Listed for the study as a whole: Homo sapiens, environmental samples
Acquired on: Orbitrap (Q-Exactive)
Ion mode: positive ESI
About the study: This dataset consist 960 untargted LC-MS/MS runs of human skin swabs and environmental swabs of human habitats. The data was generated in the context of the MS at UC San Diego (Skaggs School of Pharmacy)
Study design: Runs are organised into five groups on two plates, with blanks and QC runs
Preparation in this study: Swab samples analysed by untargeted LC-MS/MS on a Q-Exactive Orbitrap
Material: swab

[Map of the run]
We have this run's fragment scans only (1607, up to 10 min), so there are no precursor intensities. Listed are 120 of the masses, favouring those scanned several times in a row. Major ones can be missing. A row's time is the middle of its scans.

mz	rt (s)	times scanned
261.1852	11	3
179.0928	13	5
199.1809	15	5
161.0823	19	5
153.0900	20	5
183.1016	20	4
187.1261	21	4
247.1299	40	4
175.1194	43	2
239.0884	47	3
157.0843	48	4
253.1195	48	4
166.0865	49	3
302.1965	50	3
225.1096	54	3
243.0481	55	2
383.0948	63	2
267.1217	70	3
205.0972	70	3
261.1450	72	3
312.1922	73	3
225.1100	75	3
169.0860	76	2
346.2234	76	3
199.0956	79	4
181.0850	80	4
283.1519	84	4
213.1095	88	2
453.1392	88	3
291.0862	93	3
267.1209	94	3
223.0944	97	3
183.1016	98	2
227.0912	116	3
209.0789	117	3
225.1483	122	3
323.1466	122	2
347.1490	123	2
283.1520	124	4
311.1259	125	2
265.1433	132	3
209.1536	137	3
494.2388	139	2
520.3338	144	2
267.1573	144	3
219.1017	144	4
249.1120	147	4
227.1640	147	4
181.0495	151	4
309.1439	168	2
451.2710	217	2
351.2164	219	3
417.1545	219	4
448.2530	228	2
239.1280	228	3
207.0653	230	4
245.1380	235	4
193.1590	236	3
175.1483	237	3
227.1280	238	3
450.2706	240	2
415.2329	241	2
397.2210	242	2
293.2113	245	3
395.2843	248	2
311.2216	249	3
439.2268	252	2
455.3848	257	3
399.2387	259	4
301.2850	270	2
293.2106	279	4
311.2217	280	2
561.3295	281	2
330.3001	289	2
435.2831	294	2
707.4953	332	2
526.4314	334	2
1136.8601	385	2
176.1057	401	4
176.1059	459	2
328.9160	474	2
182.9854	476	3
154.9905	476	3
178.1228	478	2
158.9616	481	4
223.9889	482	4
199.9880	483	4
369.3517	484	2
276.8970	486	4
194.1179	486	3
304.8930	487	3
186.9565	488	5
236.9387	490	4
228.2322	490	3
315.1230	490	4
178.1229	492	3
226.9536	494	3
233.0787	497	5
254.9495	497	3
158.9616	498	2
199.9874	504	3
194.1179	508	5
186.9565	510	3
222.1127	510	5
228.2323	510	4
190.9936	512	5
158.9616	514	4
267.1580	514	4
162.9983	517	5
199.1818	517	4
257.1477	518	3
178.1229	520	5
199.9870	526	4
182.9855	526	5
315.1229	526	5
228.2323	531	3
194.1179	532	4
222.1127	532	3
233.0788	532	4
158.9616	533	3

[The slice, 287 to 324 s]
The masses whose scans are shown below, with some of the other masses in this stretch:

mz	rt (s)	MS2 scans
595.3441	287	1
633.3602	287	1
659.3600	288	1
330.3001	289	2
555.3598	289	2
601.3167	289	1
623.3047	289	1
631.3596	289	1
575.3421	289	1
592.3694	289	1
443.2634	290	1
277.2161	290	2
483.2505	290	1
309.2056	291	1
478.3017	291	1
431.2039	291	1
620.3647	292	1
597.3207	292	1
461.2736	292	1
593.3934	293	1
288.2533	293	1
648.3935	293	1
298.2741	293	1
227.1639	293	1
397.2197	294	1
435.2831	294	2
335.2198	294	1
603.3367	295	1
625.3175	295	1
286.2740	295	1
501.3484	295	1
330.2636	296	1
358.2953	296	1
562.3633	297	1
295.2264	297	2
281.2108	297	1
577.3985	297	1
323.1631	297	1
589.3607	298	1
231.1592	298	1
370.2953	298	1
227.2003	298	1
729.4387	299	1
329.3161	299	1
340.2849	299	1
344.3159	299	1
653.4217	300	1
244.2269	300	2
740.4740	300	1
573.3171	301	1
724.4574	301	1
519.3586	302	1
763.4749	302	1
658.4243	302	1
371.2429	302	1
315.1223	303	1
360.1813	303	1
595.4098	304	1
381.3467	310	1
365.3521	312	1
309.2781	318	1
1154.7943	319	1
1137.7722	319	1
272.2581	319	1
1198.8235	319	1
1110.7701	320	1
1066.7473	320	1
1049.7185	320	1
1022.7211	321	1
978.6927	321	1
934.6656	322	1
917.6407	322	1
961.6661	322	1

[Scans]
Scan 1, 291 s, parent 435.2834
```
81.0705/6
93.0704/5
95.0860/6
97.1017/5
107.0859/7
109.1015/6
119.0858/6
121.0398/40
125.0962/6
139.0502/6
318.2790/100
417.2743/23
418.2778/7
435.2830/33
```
Neutral losses: H2O to 417.2743. By mass alone: 139.0502 C6H7N2O2+, 125.0962 C8H13O+, 119.0858 C9H11+, 109.1015 C8H13+, 107.0859 C8H11+, 97.1017 C7H13+, 95.0860 C7H11+, 93.0704 C7H9+, 81.0705 C6H9+. Ranked ion formulas (unconfirmed): C24H39N2O5+ 0.46. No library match.

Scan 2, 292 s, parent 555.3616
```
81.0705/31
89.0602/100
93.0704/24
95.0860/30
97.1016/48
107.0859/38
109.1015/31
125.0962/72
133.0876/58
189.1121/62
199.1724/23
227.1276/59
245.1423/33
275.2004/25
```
By mass alone: 125.0962 C8H13O+, 109.1015 C8H13+, 107.0859 C8H11+, 97.1016 C7H13+, 95.0860 C7H11+, 93.0704 C7H9+, 89.0602 C4H9O2+, 81.0705 C6H9+. Possible markers: 89.0602 (polyethylene glycol unit). No confident formula. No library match.

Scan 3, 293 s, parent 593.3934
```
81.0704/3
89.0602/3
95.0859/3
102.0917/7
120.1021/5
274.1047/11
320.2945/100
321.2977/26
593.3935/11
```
By mass alone: 120.1021 C5H14NO2+, 102.0917 C5H12NO+. No confident formula. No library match.

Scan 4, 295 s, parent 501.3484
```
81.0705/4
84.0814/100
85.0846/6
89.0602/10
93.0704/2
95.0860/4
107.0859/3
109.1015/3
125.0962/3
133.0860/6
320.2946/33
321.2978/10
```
By mass alone: 133.0860 C6H13O3+, 89.0602 C4H9O2+, 84.0814 C5H10N+. Possible markers: 84.0814 (lysine or pipecolate immonium). No confident formula. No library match.

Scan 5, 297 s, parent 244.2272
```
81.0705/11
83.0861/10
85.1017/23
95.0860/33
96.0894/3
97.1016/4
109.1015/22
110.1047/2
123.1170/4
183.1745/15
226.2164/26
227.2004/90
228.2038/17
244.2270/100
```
Tentatively N-lauroylethanolamine, CCCCCCCCCCCC(=O)NCCO or a related isomer (C14H29NO2, [M+H]+). Class: Organonitrogen compounds.
Peak assignments:
  244.2270 C14H30NO2+ (precursor)
  227.2004 C14H27O2+ (NH3 lost)
  226.2164 C14H28NO+ (H2O lost)
  183.1745 C12H23O+ (C2H7NO lost)
  123.1170 C9H15+
  109.1015 C8H13+
  97.1016 C7H13+
  95.0860 C7H11+
  85.1017 C6H13+
  83.0861 C6H11+
  81.0705 C6H9+

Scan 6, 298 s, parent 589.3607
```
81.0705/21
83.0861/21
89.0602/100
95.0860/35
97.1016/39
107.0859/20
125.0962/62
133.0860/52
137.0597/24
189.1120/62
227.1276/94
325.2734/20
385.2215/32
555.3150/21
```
Likely formula C30H52O11 ([M+H]+, ion C30H53O11+). This scan alone may not settle the call.
Peak assignments:
  555.3150 C29H47O10+
  385.2215 C20H33O7+
  325.2734 C20H37O3+
  227.1276 C12H19O4+
  189.1120 C9H17O4+
  137.0597 C8H9O2+
  133.0860 C6H13O3+
  125.0962 C8H13O+
  107.0859 C8H11+
  97.1016 C7H13+
  95.0860 C7H11+
  89.0602 C4H9O2+
  83.0861 C6H11+
  81.0705 C6H9+

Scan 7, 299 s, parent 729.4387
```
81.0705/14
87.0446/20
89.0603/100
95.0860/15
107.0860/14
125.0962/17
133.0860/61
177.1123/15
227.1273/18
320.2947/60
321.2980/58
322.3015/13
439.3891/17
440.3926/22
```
By mass alone: 133.0860 C6H13O3+, 125.0962 C8H13O+, 107.0860 C8H11+, 95.0860 C7H11+, 89.0603 C4H9O2+, 87.0446 C4H7O2+, 81.0705 C6H9+. Possible markers: 133.0860 (polyethylene glycol unit), 89.0603 (polyethylene glycol unit). No confident formula. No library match.

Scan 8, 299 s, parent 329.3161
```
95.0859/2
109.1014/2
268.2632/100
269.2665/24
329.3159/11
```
[M+H]+ of C19H40N2O2; probably N,N-dimethyl-3-(tetradecanoylamino)propan-1-amine oxide, CCCCCCCCCCCCCC(=O)NCCC[N+](C)(C)[O-] or a near isomer.
Peak assignments:
  329.3159 C19H41N2O2+ (precursor)
  268.2632 C17H34NO+ (C2H7NO lost)

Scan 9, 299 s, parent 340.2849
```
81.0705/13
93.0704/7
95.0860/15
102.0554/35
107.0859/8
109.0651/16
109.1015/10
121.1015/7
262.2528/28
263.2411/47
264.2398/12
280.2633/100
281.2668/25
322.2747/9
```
Ion formula C20H38NO3+; adduct and structure open.
Possible structures for C20H37NO3 [M+H]+ (probability):
  19% N-[(E,2S)-1-hydroxy-3-oxooctadec-4-en-2-yl]acetamide, CCCCCCCCCCCCCC=CC(=O)C(CO)NC(C)=O
  81% something else
Peak assignments:
  322.2747 C20H36NO2+ (H2O lost)
  280.2633 C18H34NO+ (C2H4O2 lost)
  262.2528 C18H32N+ (C2H6O3 lost)
  121.1015 C9H13+
  109.1015 C8H13+
  109.0651 C7H9O+
  107.0859 C8H11+
  102.0554 C4H8NO2+
  95.0860 C7H11+
  93.0704 C7H9+
  81.0705 C6H9+

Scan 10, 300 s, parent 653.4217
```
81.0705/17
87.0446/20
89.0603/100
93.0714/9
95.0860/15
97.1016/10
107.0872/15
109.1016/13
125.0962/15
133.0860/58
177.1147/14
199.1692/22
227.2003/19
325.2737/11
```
By mass alone: 133.0860 C6H13O3+, 125.0962 C8H13O+, 109.1016 C8H13+, 97.1016 C7H13+, 95.0860 C7H11+, 89.0603 C4H9O2+, 87.0446 C4H7O2+, 81.0705 C6H9+. Possible markers: 133.0860 (polyethylene glycol unit), 89.0603 (polyethylene glycol unit). No confident formula. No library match.

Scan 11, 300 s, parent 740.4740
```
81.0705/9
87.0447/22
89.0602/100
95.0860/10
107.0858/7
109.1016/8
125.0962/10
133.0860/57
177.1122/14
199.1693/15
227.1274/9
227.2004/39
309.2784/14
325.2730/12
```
By mass alone: 133.0860 C6H13O3+, 125.0962 C8H13O+, 109.1016 C8H13+, 107.0858 C8H11+, 95.0860 C7H11+, 89.0602 C4H9O2+, 87.0447 C4H7O2+, 81.0705 C6H9+. Possible markers: 133.0860 (polyethylene glycol unit), 89.0602 (polyethylene glycol unit). Ranked ion formulas (unconfirmed): C43H66NO9+ 0.33. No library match.

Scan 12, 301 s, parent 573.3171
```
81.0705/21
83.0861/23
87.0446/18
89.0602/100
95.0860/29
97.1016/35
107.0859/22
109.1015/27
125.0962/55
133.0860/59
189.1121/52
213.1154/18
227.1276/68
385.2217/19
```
By mass alone: 133.0860 C6H13O3+, 125.0962 C8H13O+, 109.1015 C8H13+, 107.0859 C8H11+, 97.1016 C7H13+, 95.0860 C7H11+, 89.0602 C4H9O2+, 87.0446 C4H7O2+, 83.0861 C6H11+, 81.0705 C6H9+. Possible markers: 133.0860 (polyethylene glycol unit), 89.0602 (polyethylene glycol unit). Ranked ion formulas (unconfirmed): C31H45N2O8+ 0.30. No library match.

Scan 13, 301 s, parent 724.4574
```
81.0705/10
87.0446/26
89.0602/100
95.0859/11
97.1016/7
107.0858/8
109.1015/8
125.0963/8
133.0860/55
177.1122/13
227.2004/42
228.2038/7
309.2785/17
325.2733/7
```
By mass alone: 133.0860 C6H13O3+, 125.0963 C8H13O+, 109.1015 C8H13+, 107.0858 C8H11+, 97.1016 C7H13+, 95.0859 C7H11+, 89.0602 C4H9O2+, 87.0446 C4H7O2+, 81.0705 C6H9+. Possible markers: 133.0860 (polyethylene glycol unit), 89.0602 (polyethylene glycol unit). No confident formula. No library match.

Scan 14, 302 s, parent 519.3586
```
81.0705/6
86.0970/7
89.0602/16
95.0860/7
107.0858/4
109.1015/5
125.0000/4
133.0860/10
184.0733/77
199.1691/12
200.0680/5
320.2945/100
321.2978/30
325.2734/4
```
By mass alone: 133.0860 C6H13O3+, 95.0860 C7H11+, 89.0602 C4H9O2+, 86.0970 C5H12N+, 81.0705 C6H9+. Possible markers: 89.0602 (polyethylene glycol unit). No confident formula. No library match.

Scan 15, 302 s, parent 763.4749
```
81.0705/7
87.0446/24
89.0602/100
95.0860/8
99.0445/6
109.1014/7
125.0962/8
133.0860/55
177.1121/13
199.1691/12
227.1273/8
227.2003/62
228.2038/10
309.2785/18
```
By mass alone: 133.0860 C6H13O3+, 125.0962 C8H13O+, 109.1014 C8H13+, 99.0445 C5H7O2+, 95.0860 C7H11+, 89.0602 C4H9O2+, 87.0446 C4H7O2+, 81.0705 C6H9+. Possible markers: 133.0860 (polyethylene glycol unit), 89.0602 (polyethylene glycol unit). No confident formula. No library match.

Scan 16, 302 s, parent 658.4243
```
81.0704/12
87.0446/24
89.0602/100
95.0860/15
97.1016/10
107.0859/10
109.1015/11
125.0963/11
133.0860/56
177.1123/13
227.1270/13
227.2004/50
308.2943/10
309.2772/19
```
By mass alone: 133.0860 C6H13O3+, 125.0963 C8H13O+, 109.1015 C8H13+, 107.0859 C8H11+, 97.1016 C7H13+, 95.0860 C7H11+, 89.0602 C4H9O2+, 87.0446 C4H7O2+, 81.0704 C6H9+. Possible markers: 133.0860 (polyethylene glycol unit), 89.0602 (polyethylene glycol unit). No confident formula. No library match.

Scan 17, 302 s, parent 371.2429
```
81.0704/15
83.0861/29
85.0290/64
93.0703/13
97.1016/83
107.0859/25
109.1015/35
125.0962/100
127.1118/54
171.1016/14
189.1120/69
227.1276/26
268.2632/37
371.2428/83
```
Likely formula C20H34O6 ([M+H]+, ion C20H35O6+).
Peak assignments:
  371.2428 C20H35O6+ (precursor)
  227.1276 C12H19O4+
  189.1120 C9H17O4+
  171.1016 C9H15O3+
  127.1118 C8H15O+
  125.0962 C8H13O+
  109.1015 C8H13+
  107.0859 C8H11+
  97.1016 C7H13+
  93.0703 C7H9+
  85.0290 C4H5O2+
  83.0861 C6H11+
  81.0704 C6H9+

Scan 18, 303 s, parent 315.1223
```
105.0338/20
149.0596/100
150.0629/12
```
[M+H]+ of C18H18O5; probably Diethylene glycol dibenzoate, O=C(OCCOCCOC(=O)c1ccccc1)c1ccccc1 or a near isomer.
Possible structures for C18H18O5 [M+H]+ (probability):
  42% Diethylene glycol dibenzoate, O=C(OCCOCCOC(=O)c1ccccc1)c1ccccc1
  58% something else
Peak assignments:
  149.0596 C9H9O2+
  105.0338 C7H5O+

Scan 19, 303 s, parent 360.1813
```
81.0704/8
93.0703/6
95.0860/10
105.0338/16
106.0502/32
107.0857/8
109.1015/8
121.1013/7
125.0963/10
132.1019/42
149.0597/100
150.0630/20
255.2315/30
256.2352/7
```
Best ion formula, uncertain: C20H26NO5+. This scan alone may not settle the call.
Peak assignments:
  149.0597 C9H9O2+
  125.0963 C8H13O+
  121.1013 C9H13+
  109.1015 C8H13+
  107.0857 C8H11+
  105.0338 C7H5O+
  95.0860 C7H11+
  93.0703 C7H9+
  81.0704 C6H9+

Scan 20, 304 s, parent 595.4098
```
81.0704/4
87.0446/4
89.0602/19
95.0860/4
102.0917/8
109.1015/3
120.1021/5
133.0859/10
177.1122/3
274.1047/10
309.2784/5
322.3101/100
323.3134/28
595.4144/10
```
By mass alone: 133.0859 C6H13O3+, 120.1021 C5H14NO2+, 102.0917 C5H12NO+, 89.0602 C4H9O2+. Possible markers: 89.0602 (polyethylene glycol unit). No confident formula. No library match.

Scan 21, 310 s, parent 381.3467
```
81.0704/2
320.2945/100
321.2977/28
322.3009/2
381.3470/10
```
Tentatively CCCCCC=CCC=CCCCCCCCC(=O)NCCC[N+](C)(C)[O-] or a related isomer (C23H44N2O2, [M+H]+).
Peak assignments:
  381.3470 C23H45N2O2+ (precursor)
  320.2945 C21H38NO+ (C2H7NO lost)

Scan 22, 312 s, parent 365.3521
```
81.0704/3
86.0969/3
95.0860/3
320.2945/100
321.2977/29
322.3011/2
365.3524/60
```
[M+H]+ of C23H44N2O; probably N-[3-(dimethylamino)propyl]octadeca-9,12-dienamide, CCCCCC=CCC=CCCCCCCCC(=O)NCCCN(C)C or a near isomer.
Peak assignments:
  365.3524 C23H45N2O+ (precursor)
  320.2945 C21H38NO+ (C2H7N lost)

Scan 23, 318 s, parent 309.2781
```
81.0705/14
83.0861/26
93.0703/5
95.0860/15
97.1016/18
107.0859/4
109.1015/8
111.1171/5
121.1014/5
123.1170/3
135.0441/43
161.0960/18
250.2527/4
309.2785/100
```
Ion formula C20H37O2+; adduct and structure open. Class: Fatty Acyls.
Peak assignments:
  309.2785 C20H37O2+ (precursor)
  123.1170 C9H15+
  121.1014 C9H13+
  111.1171 C8H15+
  109.1015 C8H13+
  107.0859 C8H11+
  97.1016 C7H13+
  95.0860 C7H11+
  93.0703 C7H9+
  83.0861 C6H11+
  81.0705 C6H9+

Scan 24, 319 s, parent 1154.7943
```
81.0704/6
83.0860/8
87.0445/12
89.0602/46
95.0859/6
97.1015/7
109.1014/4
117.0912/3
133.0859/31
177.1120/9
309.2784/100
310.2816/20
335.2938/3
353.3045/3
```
Likely formula C28H56O11 ([2M+NH4]+, ion C56H116NO22+). Another ion of the same compound would help confirm this.
Peak assignments:
  309.2784 C20H37O2+
  177.1120 C8H17O4+
  133.0859 C6H13O3+
  109.1014 C8H13+
  97.1015 C7H13+
  95.0859 C7H11+
  89.0602 C4H9O2+
  87.0445 C4H7O2+
  83.0860 C6H11+
  81.0704 C6H9+

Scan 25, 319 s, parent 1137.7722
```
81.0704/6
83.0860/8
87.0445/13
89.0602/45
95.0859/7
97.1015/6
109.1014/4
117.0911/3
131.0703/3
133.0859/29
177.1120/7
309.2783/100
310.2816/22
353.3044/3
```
Appears at about the same time as scan 24, and the two masses fit one molecule, C28H56O11, as [2M+NH4]+ there and [2M+H]+ here. Tentatively CCCCCCCCCCOCCOCCOCCOCCOCCOCCOCCOCCOCC(=O)O or a related isomer (C28H56O11, [2M+H]+). Another ion of the same compound would help confirm this.
Peak assignments:
  309.2783 C20H37O2+
  177.1120 C8H17O4+
  133.0859 C6H13O3+
  109.1014 C8H13+
  97.1015 C7H13+
  95.0859 C7H11+
  89.0602 C4H9O2+
  87.0445 C4H7O2+
  83.0860 C6H11+
  81.0704 C6H9+

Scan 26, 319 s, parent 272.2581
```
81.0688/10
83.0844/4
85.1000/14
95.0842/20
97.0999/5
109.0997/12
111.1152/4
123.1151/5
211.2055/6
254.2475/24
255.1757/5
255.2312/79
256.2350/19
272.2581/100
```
Best ion formula, uncertain: C16H34NO2+. This scan alone may not settle the call.
Peak assignments:
  272.2581 C16H34NO2+ (precursor)
  255.2312 C16H31O2+ (NH3 lost)
  254.2475 C16H32NO+ (H2O lost)
  211.2055 C14H27O+ (C2H7NO lost)

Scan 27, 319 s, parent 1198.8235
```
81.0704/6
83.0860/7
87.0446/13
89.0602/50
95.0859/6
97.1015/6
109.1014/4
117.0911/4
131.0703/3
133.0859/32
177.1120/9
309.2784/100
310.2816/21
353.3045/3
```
By mass alone: 97.1015 C7H13+, 95.0859 C7H11+, 89.0602 C4H9O2+, 87.0446 C4H7O2+, 83.0860 C6H11+, 81.0704 C6H9+. Possible markers: 89.0602 (polyethylene glycol unit). No confident formula. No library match.

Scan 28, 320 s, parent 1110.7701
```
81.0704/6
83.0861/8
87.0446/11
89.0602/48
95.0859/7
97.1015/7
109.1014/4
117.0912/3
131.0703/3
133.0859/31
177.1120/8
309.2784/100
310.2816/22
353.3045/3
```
By mass alone: 133.0859 C6H13O3+, 97.1015 C7H13+, 95.0859 C7H11+, 89.0602 C4H9O2+, 87.0446 C4H7O2+, 83.0861 C6H11+, 81.0704 C6H9+. Possible markers: 133.0859 (polyethylene glycol unit), 89.0602 (polyethylene glycol unit). No confident formula. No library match.

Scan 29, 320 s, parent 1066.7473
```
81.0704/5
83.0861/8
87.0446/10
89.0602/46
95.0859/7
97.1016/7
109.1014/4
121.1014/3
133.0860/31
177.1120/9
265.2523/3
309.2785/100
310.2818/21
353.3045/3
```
Likely formula C26H52O10 ([2M+NH4]+, ion C52H108NO20+). Another ion of the same compound would help confirm this.
Peak assignments:
  309.2785 C20H37O2+
  177.1120 C8H17O4+
  133.0860 C6H13O3+
  109.1014 C8H13+
  97.1016 C7H13+
  95.0859 C7H11+
  89.0602 C4H9O2+
  87.0446 C4H7O2+
  83.0861 C6H11+
  81.0704 C6H9+

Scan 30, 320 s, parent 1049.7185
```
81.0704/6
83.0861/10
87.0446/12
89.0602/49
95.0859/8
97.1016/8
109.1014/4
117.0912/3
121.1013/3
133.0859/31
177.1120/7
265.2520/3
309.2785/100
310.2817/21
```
Elutes with scan 29, and the two masses fit one molecule, C26H52O10, as [2M+NH4]+ there and [2M+H]+ here. Tentatively CCCCCCCCCCOCCOCCOCCOCCOCCOCCOCCOCC(=O)O or a related isomer (C26H52O10, [2M+H]+). Another ion of the same compound would help confirm this.
Peak assignments:
  309.2785 C20H37O2+
  177.1120 C8H17O4+
  133.0859 C6H13O3+
  109.1014 C8H13+
  97.1016 C7H13+
  95.0859 C7H11+
  89.0602 C4H9O2+
  87.0446 C4H7O2+
  83.0861 C6H11+
  81.0704 C6H9+

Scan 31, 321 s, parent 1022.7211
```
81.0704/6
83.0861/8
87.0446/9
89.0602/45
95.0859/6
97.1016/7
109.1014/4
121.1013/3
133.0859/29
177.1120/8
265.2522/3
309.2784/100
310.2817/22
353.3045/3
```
By mass alone: 133.0859 C6H13O3+, 97.1016 C7H13+, 95.0859 C7H11+, 89.0602 C4H9O2+, 87.0446 C4H7O2+, 83.0861 C6H11+, 81.0704 C6H9+. Possible markers: 133.0859 (polyethylene glycol unit), 89.0602 (polyethylene glycol unit). No confident formula. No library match.

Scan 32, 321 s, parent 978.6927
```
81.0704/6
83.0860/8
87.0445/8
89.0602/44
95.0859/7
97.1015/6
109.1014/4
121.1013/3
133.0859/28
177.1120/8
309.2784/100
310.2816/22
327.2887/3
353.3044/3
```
Best ion formula, uncertain: C48H100NO18+. Another ion of the same compound would help confirm this.
Peak assignments:
  309.2784 C20H37O2+
  177.1120 C8H17O4+
  133.0859 C6H13O3+
  97.1015 C7H13+
  95.0859 C7H11+
  89.0602 C4H9O2+
  87.0445 C4H7O2+
  83.0860 C6H11+
  81.0704 C6H9+

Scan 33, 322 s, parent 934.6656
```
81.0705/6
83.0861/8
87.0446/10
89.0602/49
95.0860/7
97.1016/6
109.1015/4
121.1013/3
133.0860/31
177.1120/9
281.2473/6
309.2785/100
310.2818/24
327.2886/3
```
By mass alone: 133.0860 C6H13O3+, 97.1016 C7H13+, 95.0860 C7H11+, 89.0602 C4H9O2+, 87.0446 C4H7O2+, 83.0861 C6H11+, 81.0705 C6H9+. Possible markers: 133.0860 (polyethylene glycol unit), 89.0602 (polyethylene glycol unit). No confident formula. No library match.

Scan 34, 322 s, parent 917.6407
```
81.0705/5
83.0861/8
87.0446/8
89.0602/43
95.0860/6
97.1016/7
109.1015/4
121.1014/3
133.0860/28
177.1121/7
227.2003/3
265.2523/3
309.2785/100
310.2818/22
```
By mass alone: 133.0860 C6H13O3+, 97.1016 C7H13+, 95.0860 C7H11+, 89.0602 C4H9O2+, 87.0446 C4H7O2+, 83.0861 C6H11+, 81.0705 C6H9+. Possible markers: 133.0860 (polyethylene glycol unit), 89.0602 (polyethylene glycol unit). No confident formula. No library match.

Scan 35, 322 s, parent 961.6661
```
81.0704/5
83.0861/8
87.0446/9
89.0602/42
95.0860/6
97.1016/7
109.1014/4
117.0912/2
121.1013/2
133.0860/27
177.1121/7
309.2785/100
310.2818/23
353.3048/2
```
Likely formula C24H48O9 ([2M+H]+, ion C48H97O18+). Another ion of the same compound would help confirm this.
Peak assignments:
  309.2785 C20H37O2+
  177.1121 C8H17O4+
  133.0860 C6H13O3+
  97.1016 C7H13+
  95.0860 C7H11+
  89.0602 C4H9O2+
  87.0446 C4H7O2+
  83.0861 C6H11+
  81.0704 C6H9+

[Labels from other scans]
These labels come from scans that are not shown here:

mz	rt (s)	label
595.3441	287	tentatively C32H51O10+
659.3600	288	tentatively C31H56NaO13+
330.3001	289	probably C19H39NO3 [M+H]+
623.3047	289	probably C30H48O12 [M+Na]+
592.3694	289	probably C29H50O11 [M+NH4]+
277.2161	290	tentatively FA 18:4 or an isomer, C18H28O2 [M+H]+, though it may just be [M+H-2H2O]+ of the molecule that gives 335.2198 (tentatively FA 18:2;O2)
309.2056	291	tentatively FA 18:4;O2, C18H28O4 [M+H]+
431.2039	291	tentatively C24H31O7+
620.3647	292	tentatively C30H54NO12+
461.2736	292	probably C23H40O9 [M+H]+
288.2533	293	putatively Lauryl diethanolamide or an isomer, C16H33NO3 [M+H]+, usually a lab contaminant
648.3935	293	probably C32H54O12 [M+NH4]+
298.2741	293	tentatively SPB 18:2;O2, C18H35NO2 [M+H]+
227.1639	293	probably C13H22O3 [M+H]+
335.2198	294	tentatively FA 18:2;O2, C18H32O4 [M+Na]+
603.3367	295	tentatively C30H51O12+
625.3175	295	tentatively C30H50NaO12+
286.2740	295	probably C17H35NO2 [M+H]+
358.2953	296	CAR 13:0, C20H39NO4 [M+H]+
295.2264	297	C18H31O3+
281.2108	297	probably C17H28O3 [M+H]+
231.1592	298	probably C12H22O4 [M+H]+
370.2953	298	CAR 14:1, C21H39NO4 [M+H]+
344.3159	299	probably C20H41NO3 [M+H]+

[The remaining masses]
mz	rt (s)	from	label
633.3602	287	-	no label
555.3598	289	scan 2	no label
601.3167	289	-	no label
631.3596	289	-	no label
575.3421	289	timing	probably [M+H]+ of the molecule that gives 592.3694 (C29H50O11)
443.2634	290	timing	probably [M+H-H2O]+ of the molecule that gives 461.2736 (C23H40O9)
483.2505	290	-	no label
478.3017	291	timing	probably [M+NH4]+ of the molecule that gives 461.2736 (C23H40O9)
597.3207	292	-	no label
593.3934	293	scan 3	no label
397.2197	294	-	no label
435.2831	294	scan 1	no label
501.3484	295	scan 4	no label
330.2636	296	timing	probably [M+NH4]+ of the molecule that gives 335.2198 (tentatively FA 18:2;O2)
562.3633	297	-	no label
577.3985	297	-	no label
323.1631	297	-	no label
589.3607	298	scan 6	probably C30H52O11 [M+H]+
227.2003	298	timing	probably [M+H-NH3]+ of the molecule that gives 244.2269 (tentatively N-lauroylethanolamine or an isomer)
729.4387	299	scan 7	no label
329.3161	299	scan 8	likely N,N-dimethyl-3-(tetradecanoylamino)propan-1-amine oxide or an isomer, C19H40N2O2 [M+H]+, usually a lab contaminant
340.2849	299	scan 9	C20H38NO3+
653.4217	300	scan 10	no label
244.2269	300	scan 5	tentatively N-lauroylethanolamine or an isomer, C14H29NO2 [M+H]+
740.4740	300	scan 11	no label
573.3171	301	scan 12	no label
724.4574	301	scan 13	no label
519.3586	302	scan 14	no label
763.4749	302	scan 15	no label
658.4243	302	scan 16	no label
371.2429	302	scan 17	probably C20H34O6 [M+H]+
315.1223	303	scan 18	likely Diethylene glycol dibenzoate or an isomer, C18H18O5 [M+H]+, usually a lab contaminant
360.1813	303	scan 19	tentatively C20H26NO5+
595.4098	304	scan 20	no label
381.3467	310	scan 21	tentatively CCCCCC=CCC=CCCCCCCCC(=O)NCCC[N+](C)(C)[O-] or an isomer, C23H44N2O2 [M+H]+, usually a lab contaminant
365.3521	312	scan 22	likely N-[3-(dimethylamino)propyl]octadeca-9,12-dienamide or an isomer, C23H44N2O [M+H]+
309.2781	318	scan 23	C20H37O2+
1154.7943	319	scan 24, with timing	probably [2M+NH4]+ of the molecule that gives 1137.7722 (tentatively CCCCCCCCCCOCCOCCOCCOCCOCCOCCOCCOCCOCC(=O)O or an isomer), usually a lab contaminant
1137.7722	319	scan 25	tentatively CCCCCCCCCCOCCOCCOCCOCCOCCOCCOCCOCCOCC(=O)O or an isomer, C28H56O11 [2M+H]+, usually a lab contaminant
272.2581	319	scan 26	tentatively C16H34NO2+
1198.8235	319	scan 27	no label
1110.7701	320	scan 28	no label
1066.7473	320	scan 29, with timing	probably [2M+NH4]+ of the molecule that gives 1049.7185 (tentatively CCCCCCCCCCOCCOCCOCCOCCOCCOCCOCCOCC(=O)O or an isomer), usually a lab contaminant
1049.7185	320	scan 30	tentatively CCCCCCCCCCOCCOCCOCCOCCOCCOCCOCCOCC(=O)O or an isomer, C26H52O10 [2M+H]+, usually a lab contaminant
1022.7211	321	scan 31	no label
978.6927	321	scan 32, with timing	probably [2M+NH4]+ of the molecule that gives 961.6661 (C24H48O9)
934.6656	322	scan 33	no label
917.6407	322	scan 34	no label
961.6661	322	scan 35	probably C24H48O9 [2M+H]+

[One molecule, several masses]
- At 289 s, 2 masses probably come from one molecule, C29H50O11: 592.3694 [M+NH4]+ and 575.3421 [M+H]+.
- At 292 s, 3 masses probably come from one molecule, C23H40O9: 461.2736 [M+H]+, 478.3017 [M+NH4]+ and 443.2634 [M+H-H2O]+.
- At 294 s, 2 masses probably come from one molecule, tentatively FA 18:2;O2 (C18H32O4): 335.2198 [M+Na]+ and 330.2636 [M+NH4]+.
- At 300 s, 2 masses probably come from one molecule, tentatively N-lauroylethanolamine or an isomer (C14H29NO2): 244.2269 [M+H]+ and 227.2003 [M+H-NH3]+.
- At 319 s, 2 masses probably come from one molecule, tentatively CCCCCCCCCCOCCOCCOCCOCCOCCOCCOCCOCCOCC(=O)O or an isomer (C28H56O11), usually a lab contaminant: 1137.7722 [2M+H]+ and 1154.7943 [2M+NH4]+.
- At 320 s, 2 masses probably come from one molecule, tentatively CCCCCCCCCCOCCOCCOCCOCCOCCOCCOCCOCC(=O)O or an isomer (C26H52O10), usually a lab contaminant: 1049.7185 [2M+H]+ and 1066.7473 [2M+NH4]+.
- At 322 s, 2 masses probably come from one molecule, C24H48O9: 961.6661 [2M+H]+ and 978.6927 [2M+NH4]+.